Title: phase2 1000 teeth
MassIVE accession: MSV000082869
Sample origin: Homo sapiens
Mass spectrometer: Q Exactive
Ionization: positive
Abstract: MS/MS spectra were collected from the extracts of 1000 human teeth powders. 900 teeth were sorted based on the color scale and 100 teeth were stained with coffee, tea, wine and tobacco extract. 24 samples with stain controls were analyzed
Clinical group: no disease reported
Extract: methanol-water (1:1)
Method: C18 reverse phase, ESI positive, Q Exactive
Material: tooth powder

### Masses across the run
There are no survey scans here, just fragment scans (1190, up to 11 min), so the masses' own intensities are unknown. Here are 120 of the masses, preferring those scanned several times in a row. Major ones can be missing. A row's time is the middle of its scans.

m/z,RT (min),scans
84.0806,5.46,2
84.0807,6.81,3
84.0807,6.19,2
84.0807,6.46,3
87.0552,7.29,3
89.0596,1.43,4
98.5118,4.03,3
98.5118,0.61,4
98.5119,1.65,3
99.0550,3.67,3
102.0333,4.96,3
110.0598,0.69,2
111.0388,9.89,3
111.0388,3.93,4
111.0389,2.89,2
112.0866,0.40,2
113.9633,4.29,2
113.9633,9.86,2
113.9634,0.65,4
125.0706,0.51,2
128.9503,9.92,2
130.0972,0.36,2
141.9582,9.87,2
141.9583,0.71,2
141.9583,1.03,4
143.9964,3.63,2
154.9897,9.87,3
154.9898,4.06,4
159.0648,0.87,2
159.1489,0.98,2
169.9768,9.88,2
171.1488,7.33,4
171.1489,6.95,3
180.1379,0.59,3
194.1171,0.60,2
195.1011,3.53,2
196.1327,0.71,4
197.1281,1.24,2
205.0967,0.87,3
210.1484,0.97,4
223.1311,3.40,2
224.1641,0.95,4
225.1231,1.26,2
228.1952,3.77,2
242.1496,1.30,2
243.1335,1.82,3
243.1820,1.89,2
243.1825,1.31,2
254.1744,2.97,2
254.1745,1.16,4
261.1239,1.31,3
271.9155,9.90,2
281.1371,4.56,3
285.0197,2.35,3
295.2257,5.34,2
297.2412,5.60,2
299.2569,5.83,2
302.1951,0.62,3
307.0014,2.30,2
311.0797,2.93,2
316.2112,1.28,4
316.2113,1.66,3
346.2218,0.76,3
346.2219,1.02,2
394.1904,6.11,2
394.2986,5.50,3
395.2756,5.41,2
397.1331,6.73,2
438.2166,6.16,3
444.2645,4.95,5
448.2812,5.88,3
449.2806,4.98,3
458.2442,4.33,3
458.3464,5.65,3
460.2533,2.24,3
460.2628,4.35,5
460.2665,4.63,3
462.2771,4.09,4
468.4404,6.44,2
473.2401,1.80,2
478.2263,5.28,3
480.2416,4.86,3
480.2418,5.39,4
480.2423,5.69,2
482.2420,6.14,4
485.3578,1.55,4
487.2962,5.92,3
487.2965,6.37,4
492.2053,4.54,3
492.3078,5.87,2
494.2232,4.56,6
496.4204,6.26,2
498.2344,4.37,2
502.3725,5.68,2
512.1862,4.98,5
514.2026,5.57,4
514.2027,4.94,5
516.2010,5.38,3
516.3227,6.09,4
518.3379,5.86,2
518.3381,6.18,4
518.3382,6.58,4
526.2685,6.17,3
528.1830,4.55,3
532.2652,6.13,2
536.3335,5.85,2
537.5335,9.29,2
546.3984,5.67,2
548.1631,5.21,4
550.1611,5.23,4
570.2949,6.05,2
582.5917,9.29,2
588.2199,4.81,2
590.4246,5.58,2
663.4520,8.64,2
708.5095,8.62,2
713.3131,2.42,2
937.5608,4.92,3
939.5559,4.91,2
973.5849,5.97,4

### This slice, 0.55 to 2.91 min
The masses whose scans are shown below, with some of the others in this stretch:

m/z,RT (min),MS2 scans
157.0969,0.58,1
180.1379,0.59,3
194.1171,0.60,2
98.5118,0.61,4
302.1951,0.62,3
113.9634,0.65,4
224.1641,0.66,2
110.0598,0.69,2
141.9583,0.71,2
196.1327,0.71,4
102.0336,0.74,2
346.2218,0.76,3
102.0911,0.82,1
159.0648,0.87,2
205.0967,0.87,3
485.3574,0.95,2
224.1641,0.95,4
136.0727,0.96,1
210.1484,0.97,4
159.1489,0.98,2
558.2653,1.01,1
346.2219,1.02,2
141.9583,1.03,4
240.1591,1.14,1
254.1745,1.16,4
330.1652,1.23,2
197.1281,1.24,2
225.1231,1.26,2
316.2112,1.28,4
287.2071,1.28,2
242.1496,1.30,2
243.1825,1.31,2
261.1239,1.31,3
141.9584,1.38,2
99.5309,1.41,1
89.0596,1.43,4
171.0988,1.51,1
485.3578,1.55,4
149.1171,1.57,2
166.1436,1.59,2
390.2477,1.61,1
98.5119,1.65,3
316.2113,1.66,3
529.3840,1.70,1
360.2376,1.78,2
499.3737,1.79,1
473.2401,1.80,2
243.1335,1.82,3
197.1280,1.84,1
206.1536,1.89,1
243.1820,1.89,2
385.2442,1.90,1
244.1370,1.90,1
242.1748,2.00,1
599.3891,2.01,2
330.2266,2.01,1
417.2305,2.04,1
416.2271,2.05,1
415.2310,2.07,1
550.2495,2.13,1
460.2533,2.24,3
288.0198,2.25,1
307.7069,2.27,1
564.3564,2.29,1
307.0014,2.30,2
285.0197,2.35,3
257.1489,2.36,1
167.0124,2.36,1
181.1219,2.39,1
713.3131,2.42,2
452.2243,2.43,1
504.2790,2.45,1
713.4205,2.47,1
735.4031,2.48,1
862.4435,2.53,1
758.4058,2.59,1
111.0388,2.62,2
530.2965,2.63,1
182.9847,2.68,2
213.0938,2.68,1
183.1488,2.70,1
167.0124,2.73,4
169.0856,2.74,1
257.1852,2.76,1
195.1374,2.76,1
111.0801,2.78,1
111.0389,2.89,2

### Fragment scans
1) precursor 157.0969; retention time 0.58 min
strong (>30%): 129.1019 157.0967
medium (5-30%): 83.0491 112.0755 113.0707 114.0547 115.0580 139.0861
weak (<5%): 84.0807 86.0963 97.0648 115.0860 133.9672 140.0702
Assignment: The ion is C7H13N2O2+. Estimated probability 1.00.
Assigned peaks: 83.0491 C5H7O+ (C2H6N2O lost); 84.0807 C5H10N+ (C2H3NO2 lost); 86.0963 C5H12N+ (C2HNO2 lost); 97.0648 C6H9O+ (CH4N2O lost); 112.0755 C6H10NO+ (CH3NO lost); 113.0707 C5H9N2O+ (C2H4O lost); 114.0547 C5H8NO2+ (C2H5N lost); 115.0860 C5H11N2O+ (C2H2O lost); 129.1019 C6H13N2O+ (CO lost); 139.0861 C7H11N2O+ (H2O lost); 140.0702 C7H10NO2+ (NH3 lost); 157.0967 C7H13N2O2+ precursor

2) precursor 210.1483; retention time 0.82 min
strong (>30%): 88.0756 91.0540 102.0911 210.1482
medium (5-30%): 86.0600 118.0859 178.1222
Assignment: The ion is C12H20NO2+. Estimated probability 1.00. Class: Benzene and substituted derivatives.
Assigned peaks: 86.0600 C4H8NO+; 88.0756 C4H10NO+; 91.0540 C7H7+; 102.0911 C5H12NO+; 118.0859 C5H12NO2+ (C7H8 lost); 178.1222 C11H16NO+ (CH4O lost); 210.1482 C12H20NO2+ precursor
Ranked candidates: 34% 2-methoxy-N-(2-phenylmethoxyethyl)ethanamine, COCCNCCOCc1ccccc1 as [M+H]+; 6% benzyl-bis(2-hydroxyethyl)-methylazanium, C[N+](CCO)(CCO)Cc1ccccc1 as [M]+; 6% 2-[benzyl(2-methoxyethyl)amino]ethanol, COCCN(CCO)Cc1ccccc1 as [M+H]+; 54% something else

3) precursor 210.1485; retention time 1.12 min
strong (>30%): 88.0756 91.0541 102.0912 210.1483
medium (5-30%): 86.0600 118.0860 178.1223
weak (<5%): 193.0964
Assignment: The ion is C12H20NO2+. Estimated probability 1.00. Class: Benzene and substituted derivatives.
Assigned peaks: 86.0600 C4H8NO+; 88.0756 C4H10NO+; 91.0541 C7H7+; 102.0912 C5H12NO+; 118.0860 C5H12NO2+ (C7H8 lost); 178.1223 C11H16NO+ (CH4O lost); 210.1483 C12H20NO2+ precursor
Ranked candidates: 34% 2-methoxy-N-(2-phenylmethoxyethyl)ethanamine, COCCNCCOCc1ccccc1 as [M+H]+; 6% benzyl-bis(2-hydroxyethyl)-methylazanium, C[N+](CCO)(CCO)Cc1ccccc1 as [M]+; 6% 2-[benzyl(2-methoxyethyl)amino]ethanol, COCCN(CCO)Cc1ccccc1 as [M+H]+; 54% something else

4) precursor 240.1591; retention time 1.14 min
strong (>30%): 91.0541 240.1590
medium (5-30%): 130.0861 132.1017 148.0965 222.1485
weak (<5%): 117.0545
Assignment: Likely formula C13H21NO3 ([M+H]+, ion C13H22NO3+). Estimated probability 0.76. Class: Benzene and substituted derivatives.
Assigned peaks: 91.0541 C7H7+; 117.0545 C5H9O3+; 130.0861 C6H12NO2+; 132.1017 C6H14NO2+; 148.0965 C6H14NO3+ (C7H8 lost); 222.1485 C13H20NO2+ (H2O lost); 240.1590 C13H22NO3+ precursor
Ranked candidates: 28% 2-[2-hydroxyethyl(2-phenylmethoxyethyl)amino]ethanol, OCCN(CCO)CCOCc1ccccc1 as [M+H]+; 8% benzyl-tris(2-hydroxyethyl)azanium, OCC[N+](CCO)(CCO)Cc1ccccc1 as [M]+; 64% something else

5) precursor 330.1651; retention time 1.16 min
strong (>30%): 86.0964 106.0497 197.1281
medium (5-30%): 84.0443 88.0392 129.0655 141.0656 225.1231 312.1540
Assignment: The ion is C14H24N3O6+. Estimated probability 1.00. Class: Carboxylic acids and derivatives.
Assigned peaks: 84.0443 C4H6NO+; 86.0964 C5H12N+; 88.0392 C3H6NO2+; 106.0497 C3H8NO3+; 129.0655 C5H9N2O2+; 141.0656 C6H9N2O2+; 197.1281 C10H17N2O2+; 225.1231 C11H17N2O3+; 312.1540 C14H22N3O5+ (H2O lost)
Ranked candidates: 12% Glu-Leu-Ser, CC(C)CC(NC(=O)C(N)CCC(=O)O)C(=O)NC(CO)C(=O)O as [M+H-H2O]+; 7% CC(C)CC(NC(=O)C1CCC(=O)N1)C(=O)NC(CO)C(=O)O as [M+H]+ (in silico); 4% Glu-Ile-Ser, CCC(C)C(NC(=O)C(N)CCC(=O)O)C(=O)NC(CO)C(=O)O as [M+H-H2O]+; 77% something else

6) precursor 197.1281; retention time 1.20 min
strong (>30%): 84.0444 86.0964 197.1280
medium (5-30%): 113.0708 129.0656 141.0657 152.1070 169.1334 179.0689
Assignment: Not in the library, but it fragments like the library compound (C=CC=CC(=O)NCCCCCN) offset by +13.9793 = +O -H2. Likely C10H16N2O2, observed as [M+H]+. Likely change: CH2 oxidized to a carbonyl. The link is tentative.
Assigned peaks: 84.0444 C4H6NO+; 86.0964 C5H12N+; 113.0708 C5H9N2O+ (C5H8O lost); 141.0657 C6H9N2O2+ (C4H8 lost); 152.1070 C9H14NO+ (CH3NO lost); 169.1334 C9H17N2O+ (CO lost); 197.1280 C10H17N2O2+ precursor

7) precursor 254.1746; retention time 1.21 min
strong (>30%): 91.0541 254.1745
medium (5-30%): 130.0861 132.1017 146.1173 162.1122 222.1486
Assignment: Likely formula C14H23NO3 ([M+H]+, ion C14H24NO3+). Estimated probability 0.76. Class: Benzene and substituted derivatives.
Assigned peaks: 91.0541 C7H7+; 130.0861 C6H12NO2+; 132.1017 C6H14NO2+; 146.1173 C7H16NO2+; 162.1122 C7H16NO3+ (C7H8 lost); 222.1486 C13H20NO2+ (CH4O lost); 254.1745 C14H24NO3+ precursor

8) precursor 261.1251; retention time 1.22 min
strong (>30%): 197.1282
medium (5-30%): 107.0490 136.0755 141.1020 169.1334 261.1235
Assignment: Likely formula C11H20N2O3S ([M+H]+, ion C11H21N2O3S+). Estimated probability 0.95. Class: Carboxylic acids and derivatives.
Assigned peaks: 107.0490 C7H7O+; 136.0755 C8H10NO+; 141.1020 C7H13N2O+; 169.1334 C9H17N2O+ (C2H4O2S lost); 197.1282 C10H17N2O2+ (CH4OS lost); 261.1235 C11H21N2O3S+ precursor

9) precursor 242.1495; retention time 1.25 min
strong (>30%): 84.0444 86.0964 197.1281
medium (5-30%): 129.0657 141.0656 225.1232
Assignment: The ion is C11H20N3O3+. Estimated probability 1.00. Class: Carboxylic acids and derivatives.
Assigned peaks: 84.0444 C4H6NO+; 86.0964 C5H12N+; 129.0657 C5H9N2O2+; 141.0656 C6H9N2O2+; 197.1281 C10H17N2O2+ (CH3NO lost); 225.1232 C11H17N2O3+ (NH3 lost)

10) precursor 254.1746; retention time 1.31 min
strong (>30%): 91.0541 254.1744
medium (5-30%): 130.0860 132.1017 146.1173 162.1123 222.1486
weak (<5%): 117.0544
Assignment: Likely formula C14H23NO3 ([M+H]+, ion C14H24NO3+). Estimated probability 0.76. Class: Benzene and substituted derivatives.
Assigned peaks: 91.0541 C7H7+; 117.0544 C5H9O3+; 130.0860 C6H12NO2+; 132.1017 C6H14NO2+; 146.1173 C7H16NO2+; 162.1123 C7H16NO3+ (C7H8 lost); 222.1486 C13H20NO2+ (CH4O lost); 254.1744 C14H24NO3+ precursor

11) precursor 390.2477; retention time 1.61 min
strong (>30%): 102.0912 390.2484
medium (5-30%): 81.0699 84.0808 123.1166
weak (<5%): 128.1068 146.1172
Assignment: Best ion formula, uncertain: C19H36NO7+. Estimated probability 0.71.
Assigned peaks: 81.0699 C6H9+; 84.0808 C5H10N+; 102.0912 C5H12NO+; 123.1166 C9H15+; 128.1068 C7H14NO+; 146.1172 C7H16NO2+; 390.2484 C19H36NO7+ precursor

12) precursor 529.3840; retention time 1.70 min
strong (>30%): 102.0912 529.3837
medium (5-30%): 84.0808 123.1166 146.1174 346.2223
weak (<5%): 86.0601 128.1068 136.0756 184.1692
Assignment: Likely formula C28H52N2O7 ([M+H]+, ion C28H53N2O7+). Estimated probability 0.93.
Assigned peaks: 84.0808 C5H10N+; 86.0601 C4H8NO+; 102.0912 C5H12NO+; 123.1166 C9H15+; 128.1068 C7H14NO+; 136.0756 C8H10NO+; 146.1174 C7H16NO2+; 184.1692 C11H22NO+; 346.2223 C17H32NO6+; 529.3837 C28H53N2O7+ precursor

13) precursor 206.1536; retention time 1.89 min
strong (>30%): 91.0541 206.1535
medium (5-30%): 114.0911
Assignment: Likely formula C13H19NO ([M+H]+, ion C13H20NO+). Estimated probability 0.91.
Assigned peaks: 91.0541 C7H7+; 114.0911 C6H12NO+ (C7H8 lost); 206.1535 C13H20NO+ precursor

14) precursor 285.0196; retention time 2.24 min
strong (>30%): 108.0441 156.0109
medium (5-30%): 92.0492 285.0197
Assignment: Sulfachloropyridazine, C10H9ClN4O2S, [M+H]+, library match (level 2). SMILES c1cc(S(=O)(=O)Nc2ccc(Cl)nn2)ccc1N. Class: Benzenoids > Benzene and substituted derivatives.
Assigned peaks: 92.0492 C6H6N+; 108.0441 C6H6NO+; 156.0109 C6H6NO2S+; 285.0197 C10H10ClN4O2S+ precursor

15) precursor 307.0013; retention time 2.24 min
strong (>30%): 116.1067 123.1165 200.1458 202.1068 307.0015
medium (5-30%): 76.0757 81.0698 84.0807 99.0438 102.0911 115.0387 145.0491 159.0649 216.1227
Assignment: Appears at about the same time as scan 14, and the two masses fit one molecule, C10H9ClN4O2S, as [M+H]+ there and [M+Na]+ here. That would make the ion C10H9ClN4NaO2S+.

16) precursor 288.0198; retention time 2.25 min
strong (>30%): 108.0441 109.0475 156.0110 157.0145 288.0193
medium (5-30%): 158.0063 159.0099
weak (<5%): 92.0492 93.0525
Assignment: The ion is C10H11ClN3O3S+. Estimated probability 0.92.
Assigned peaks: 92.0492 C6H6N+; 108.0441 C6H6NO+; 156.0110 C6H6NO2S+; 159.0099 C6H7O3S+; 288.0193 C10H11ClN3O3S+ precursor

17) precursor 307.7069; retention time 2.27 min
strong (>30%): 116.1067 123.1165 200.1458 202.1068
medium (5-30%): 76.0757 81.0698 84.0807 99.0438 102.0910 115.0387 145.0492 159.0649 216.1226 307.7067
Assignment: Fragments with one fitting formula: 102.0910 C5H12NO+, 99.0438 C5H7O2+, 84.0807 C5H10N+, 81.0698 C6H9+, 76.0757 C3H10NO+.

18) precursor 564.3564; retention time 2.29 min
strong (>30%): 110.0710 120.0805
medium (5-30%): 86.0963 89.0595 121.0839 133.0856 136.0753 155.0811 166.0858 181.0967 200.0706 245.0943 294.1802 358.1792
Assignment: The ion is C24H54NO13+. Estimated probability 0.95. Class: Organooxygen compounds. This scan alone may not settle the call.
Assigned peaks: 89.0595 C4H9O2+; 133.0856 C6H13O3+; 166.0858 C9H12NO2+; 200.0706 C12H10NO2+

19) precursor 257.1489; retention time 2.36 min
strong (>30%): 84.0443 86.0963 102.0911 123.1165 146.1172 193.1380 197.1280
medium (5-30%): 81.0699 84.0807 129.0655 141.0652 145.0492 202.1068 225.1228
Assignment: Likely formula C12H20N2O4 ([M+H]+, ion C12H21N2O4+). Estimated probability 0.71. Class: Carboxylic acids and derivatives.
Assigned peaks: 81.0699 C6H9+; 84.0443 C4H6NO+; 84.0807 C5H10N+; 86.0963 C5H12N+; 102.0911 C5H12NO+; 123.1165 C9H15+; 129.0655 C5H9N2O2+; 141.0652 C6H9N2O2+; 145.0492 C6H9O4+; 146.1172 C7H16NO2+; 197.1280 C10H17N2O2+ (C2H4O2 lost); 202.1068 C9H16NO4+ (C3H5N lost); 225.1228 C11H17N2O3+ (CH4O lost)
Ranked candidates for C12H20N2O4 [M+H]+: 18% Pyroglutamylleucine methyl ester, COC(=O)C(CC(C)C)NC(=O)C1CCC(=O)N1; 82% something else

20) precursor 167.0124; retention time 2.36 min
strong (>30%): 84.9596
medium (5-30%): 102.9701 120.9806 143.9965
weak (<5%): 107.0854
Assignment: Reads as inorganic or metal-containing ion. Estimated probability 0.80.

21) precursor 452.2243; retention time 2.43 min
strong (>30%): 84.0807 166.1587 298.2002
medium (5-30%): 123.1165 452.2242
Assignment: [M+Na]+ of C21H35NO8; best candidate, uncertain: COC(=O)CCC(=O)OCCN1C(C)(C)CC(OC(=O)CCC(=O)OC)CC1(C)C. Estimated probability 0.52.
Assigned peaks: 84.0807 C5H10N+; 123.1165 C9H15+; 166.1587 C11H20N+; 298.2002 C16H28NO4+; 452.2242 C21H35NNaO8+ precursor
Ranked candidates for C21H35NO8 [M+Na]+: 52% COC(=O)CCC(=O)OCCN1C(C)(C)CC(OC(=O)CCC(=O)OC)CC1(C)C; 48% something else

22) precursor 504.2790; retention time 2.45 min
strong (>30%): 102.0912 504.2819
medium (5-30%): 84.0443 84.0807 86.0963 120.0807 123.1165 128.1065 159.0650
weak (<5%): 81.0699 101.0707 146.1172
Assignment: Fragments with one fitting formula: 159.0650 C7H11O4+, 128.1065 C7H14NO+, 123.1165 C9H15+, 120.0807 C8H10N+, 102.0912 C5H12NO+, 86.0963 C5H12N+, 84.0807 C5H10N+, 84.0443 C4H6NO+.

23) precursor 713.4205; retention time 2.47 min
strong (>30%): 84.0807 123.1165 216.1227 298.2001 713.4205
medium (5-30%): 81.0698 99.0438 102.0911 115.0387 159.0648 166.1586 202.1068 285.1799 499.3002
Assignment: Best ion formula, uncertain: C36H61N2O12+. Estimated probability 0.67.
Assigned peaks: 81.0698 C6H9+; 84.0807 C5H10N+; 99.0438 C5H7O2+; 102.0911 C5H12NO+; 115.0387 C5H7O3+; 123.1165 C9H15+; 159.0648 C7H11O4+; 166.1586 C11H20N+; 202.1068 C9H16NO4+; 216.1227 C10H18NO4+; 285.1799 C14H25N2O4+; 298.2001 C16H28NO4+; 499.3002 C25H43N2O8+; 713.4205 C36H61N2O12+ precursor

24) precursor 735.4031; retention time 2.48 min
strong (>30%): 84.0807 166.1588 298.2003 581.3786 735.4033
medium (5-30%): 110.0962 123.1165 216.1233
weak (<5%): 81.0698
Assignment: Formula candidates: C38H59N2O12+, score 0.15. Fragments with one fitting formula: 166.1588 C11H20N+, 123.1165 C9H15+, 110.0962 C7H12N+, 84.0807 C5H10N+.

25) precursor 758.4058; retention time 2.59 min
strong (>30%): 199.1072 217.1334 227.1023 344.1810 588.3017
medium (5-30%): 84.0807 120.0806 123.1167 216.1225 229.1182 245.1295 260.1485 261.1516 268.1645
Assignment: Likely formula C37H55N7O10 ([M+H]+, ion C37H56N7O10+). Estimated probability 0.80.
Assigned peaks: 84.0807 C5H10N+; 120.0806 C8H10N+; 123.1167 C9H15+; 199.1072 C9H15N2O3+; 216.1225 C10H18NO4+; 217.1334 C13H17N2O+; 227.1023 C10H15N2O4+; 260.1485 C12H22NO5+; 261.1516 C19H19N+•; 268.1645 C13H22N3O3+; 588.3017 C29H42N5O8+
Ranked candidates for C37H55N7O10 [M+H]+: 15% CC(NC(=O)C(N)C(C)C)C(=O)N1CCCC1C(=O)NC(Cc1ccccc1)C(=O)N1CCCC1C(=O)NC(CCC(=O)O)C(=O)NC(C(=O)O)C(C)C (in silico); 85% something else

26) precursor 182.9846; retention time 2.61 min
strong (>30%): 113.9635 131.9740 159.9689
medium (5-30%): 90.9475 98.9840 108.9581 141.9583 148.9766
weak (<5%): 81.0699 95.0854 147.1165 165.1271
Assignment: Likely iron adduct ion: FeC5H7N2O2+. This scan alone may not settle the call. Estimated probability 0.89.

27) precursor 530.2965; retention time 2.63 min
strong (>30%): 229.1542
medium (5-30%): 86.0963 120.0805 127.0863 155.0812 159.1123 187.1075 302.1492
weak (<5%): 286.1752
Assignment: Likely formula C27H39N5O6 ([M+H]+, ion C27H40N5O6+). Estimated probability 0.95. Class: Polypeptides.
Assigned peaks: 86.0963 C5H12N+; 120.0805 C8H10N+; 127.0863 C6H11N2O+; 155.0812 C7H11N2O2+; 159.1123 C7H15N2O2+; 187.1075 C8H15N2O3+; 229.1542 C11H21N2O3+; 286.1752 C13H24N3O4+; 302.1492 C16H20N3O3+
Ranked candidates for C27H39N5O6 [M+H]+: 49% CCC(C)C(NC(=O)C1CCCN1C(=O)C(Cc1ccccc1)NC(=O)C1CCCN1C(=O)CN)C(=O)O; 21% CC(C)CC(NC(=O)C1CCCN1C(=O)C(Cc1ccccc1)NC(=O)C1CCCN1C(=O)CN)C(=O)O; 30% something else

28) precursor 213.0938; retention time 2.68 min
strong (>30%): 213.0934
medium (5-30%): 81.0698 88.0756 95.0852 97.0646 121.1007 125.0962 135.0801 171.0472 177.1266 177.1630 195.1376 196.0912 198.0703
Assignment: Neutral losses: C3H6 to 171.0472. Fragments with one fitting formula: 135.0801 C9H11O+, 125.0962 C8H13O+, 121.1007 C9H13+, 97.0646 C6H9O+, 95.0852 C7H11+, 88.0756 C4H10NO+, 81.0698 C6H9+.

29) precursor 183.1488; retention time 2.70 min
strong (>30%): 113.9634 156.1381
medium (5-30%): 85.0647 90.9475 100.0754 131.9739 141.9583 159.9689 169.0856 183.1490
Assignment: Likely formula C10H18N2O ([M+H]+, ion C10H19N2O+). Estimated probability 0.88.
Assigned peaks: 85.0647 C5H9O+ (C5H10N2 lost); 100.0754 C5H10NO+ (C5H9N lost); 156.1381 C9H18NO+ (HCN lost); 183.1490 C10H19N2O+ precursor

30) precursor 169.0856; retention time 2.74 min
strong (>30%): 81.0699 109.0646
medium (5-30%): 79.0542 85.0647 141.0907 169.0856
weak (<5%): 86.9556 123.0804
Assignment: The ion is C9H13O3+. Estimated probability 1.00.
Assigned peaks: 79.0542 C6H7+ (C3H6O3 lost); 81.0699 C6H9+ (C3H4O3 lost); 85.0647 C5H9O+ (C4H4O2 lost); 109.0646 C7H9O+ (C2H4O2 lost); 123.0804 C8H11O+ (CH2O2 lost); 141.0907 C8H13O2+ (CO lost); 169.0856 C9H13O3+ precursor

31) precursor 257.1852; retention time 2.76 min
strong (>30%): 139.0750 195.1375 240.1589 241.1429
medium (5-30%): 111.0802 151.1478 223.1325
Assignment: Likely formula C13H21NO3 ([M+NH4]+, ion C13H25N2O3+). Estimated probability 0.83.
Assigned peaks: 111.0802 C7H11O+; 139.0750 C8H11O2+; 151.1478 C11H19+; 195.1375 C12H19O2+ (CH6N2O lost); 240.1589 C13H22NO3+ (NH3 lost)

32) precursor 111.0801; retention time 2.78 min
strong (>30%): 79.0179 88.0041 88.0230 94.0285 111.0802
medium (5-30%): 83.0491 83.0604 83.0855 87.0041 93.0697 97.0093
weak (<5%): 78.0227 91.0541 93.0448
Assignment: Likely formula C7H10O ([M+H]+, ion C7H11O+).

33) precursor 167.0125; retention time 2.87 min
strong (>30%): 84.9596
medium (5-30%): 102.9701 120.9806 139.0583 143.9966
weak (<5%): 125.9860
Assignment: Reads as inorganic or metal-containing ion. Estimated probability 0.80.

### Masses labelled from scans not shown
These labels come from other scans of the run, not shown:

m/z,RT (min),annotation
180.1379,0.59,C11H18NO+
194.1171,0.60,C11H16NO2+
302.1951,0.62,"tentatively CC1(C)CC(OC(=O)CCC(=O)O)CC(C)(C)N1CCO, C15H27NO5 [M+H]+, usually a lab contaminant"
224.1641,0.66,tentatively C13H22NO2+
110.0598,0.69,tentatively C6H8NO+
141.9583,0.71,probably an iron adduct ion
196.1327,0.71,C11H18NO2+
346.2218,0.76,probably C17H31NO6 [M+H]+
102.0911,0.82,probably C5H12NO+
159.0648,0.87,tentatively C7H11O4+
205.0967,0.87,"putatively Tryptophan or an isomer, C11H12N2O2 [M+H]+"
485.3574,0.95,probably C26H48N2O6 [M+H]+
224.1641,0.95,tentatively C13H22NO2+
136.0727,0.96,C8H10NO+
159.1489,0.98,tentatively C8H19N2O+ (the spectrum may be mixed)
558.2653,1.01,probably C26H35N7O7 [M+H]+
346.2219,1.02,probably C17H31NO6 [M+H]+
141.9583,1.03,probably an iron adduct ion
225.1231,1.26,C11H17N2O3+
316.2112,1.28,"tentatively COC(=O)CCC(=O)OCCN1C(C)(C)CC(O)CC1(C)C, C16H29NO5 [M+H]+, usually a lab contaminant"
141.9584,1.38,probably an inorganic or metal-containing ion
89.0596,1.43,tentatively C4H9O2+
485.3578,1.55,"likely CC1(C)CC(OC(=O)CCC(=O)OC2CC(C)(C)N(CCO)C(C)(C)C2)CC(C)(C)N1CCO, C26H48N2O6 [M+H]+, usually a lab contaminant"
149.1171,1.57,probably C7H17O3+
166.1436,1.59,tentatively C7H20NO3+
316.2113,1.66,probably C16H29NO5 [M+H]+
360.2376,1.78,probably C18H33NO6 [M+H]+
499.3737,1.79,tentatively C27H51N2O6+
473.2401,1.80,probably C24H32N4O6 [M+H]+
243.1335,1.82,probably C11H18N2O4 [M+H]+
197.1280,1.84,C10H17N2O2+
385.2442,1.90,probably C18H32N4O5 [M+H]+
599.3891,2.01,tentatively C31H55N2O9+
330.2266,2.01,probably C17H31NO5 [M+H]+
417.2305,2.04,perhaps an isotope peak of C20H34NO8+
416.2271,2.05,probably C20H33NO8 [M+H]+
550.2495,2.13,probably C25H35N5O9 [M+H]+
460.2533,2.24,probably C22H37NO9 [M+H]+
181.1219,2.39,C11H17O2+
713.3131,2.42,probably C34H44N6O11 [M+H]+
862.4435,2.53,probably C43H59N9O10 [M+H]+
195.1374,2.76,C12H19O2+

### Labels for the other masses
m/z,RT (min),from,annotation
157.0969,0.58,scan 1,C7H13N2O2+
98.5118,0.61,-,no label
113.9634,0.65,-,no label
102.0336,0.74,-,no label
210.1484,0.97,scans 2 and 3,C12H20NO2+
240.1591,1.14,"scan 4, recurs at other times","probably C13H21NO3 [M+H]+ (perhaps background, or a peak's tail)"
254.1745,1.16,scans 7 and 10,probably C14H23NO3 [M+H]+
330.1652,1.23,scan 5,C14H24N3O6+
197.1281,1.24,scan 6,probably C10H16N2O2 [M+H]+
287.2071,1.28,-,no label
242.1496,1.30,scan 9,C11H20N3O3+
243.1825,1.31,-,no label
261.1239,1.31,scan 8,probably C11H20N2O3S [M+H]+
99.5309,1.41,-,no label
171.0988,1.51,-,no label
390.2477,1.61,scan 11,tentatively C19H36NO7+
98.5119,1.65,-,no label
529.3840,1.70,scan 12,probably C28H52N2O7 [M+H]+
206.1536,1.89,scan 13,probably C13H19NO [M+H]+
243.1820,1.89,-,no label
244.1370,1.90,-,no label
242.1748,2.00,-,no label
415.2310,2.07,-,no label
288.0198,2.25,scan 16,C10H11ClN3O3S+
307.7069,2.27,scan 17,no label
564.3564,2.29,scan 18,probably C24H54NO13+
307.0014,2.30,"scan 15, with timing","probably [M+Na]+ of the molecule that gives 285.0197 (putatively Sulfachloropyridazine), often an added standard"
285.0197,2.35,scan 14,"putatively Sulfachloropyridazine, C10H9ClN4O2S [M+H]+, often an added standard"
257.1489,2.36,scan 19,probably C12H20N2O4 [M+H]+
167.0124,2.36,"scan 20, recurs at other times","probably an inorganic or metal-containing ion (perhaps background, or a peak's tail)"
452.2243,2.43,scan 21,"tentatively COC(=O)CCC(=O)OCCN1C(C)(C)CC(OC(=O)CCC(=O)OC)CC1(C)C, C21H35NO8 [M+Na]+, usually a lab contaminant"
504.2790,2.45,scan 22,no label
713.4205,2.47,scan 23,tentatively C36H61N2O12+
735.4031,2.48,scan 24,no label
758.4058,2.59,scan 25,probably C37H55N7O10 [M+H]+
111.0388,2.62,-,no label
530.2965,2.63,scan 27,probably C27H39N5O6 [M+H]+
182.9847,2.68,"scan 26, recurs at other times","probably an iron adduct ion (perhaps background, or a peak's tail)"
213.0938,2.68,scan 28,no label
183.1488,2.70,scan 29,probably C10H18N2O [M+H]+
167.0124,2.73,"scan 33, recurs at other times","probably an inorganic or metal-containing ion (perhaps background, or a peak's tail)"
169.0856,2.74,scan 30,C9H13O3+
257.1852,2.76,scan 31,probably C13H21NO3 [M+NH4]+
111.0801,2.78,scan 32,probably C7H10O [M+H]+
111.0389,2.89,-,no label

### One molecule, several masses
- At 2.35 min, 2 masses probably come from one molecule, putatively Sulfachloropyridazine (C10H9ClN4O2S), often an added standard: 285.0197 [M+H]+ and 307.0014 [M+Na]+.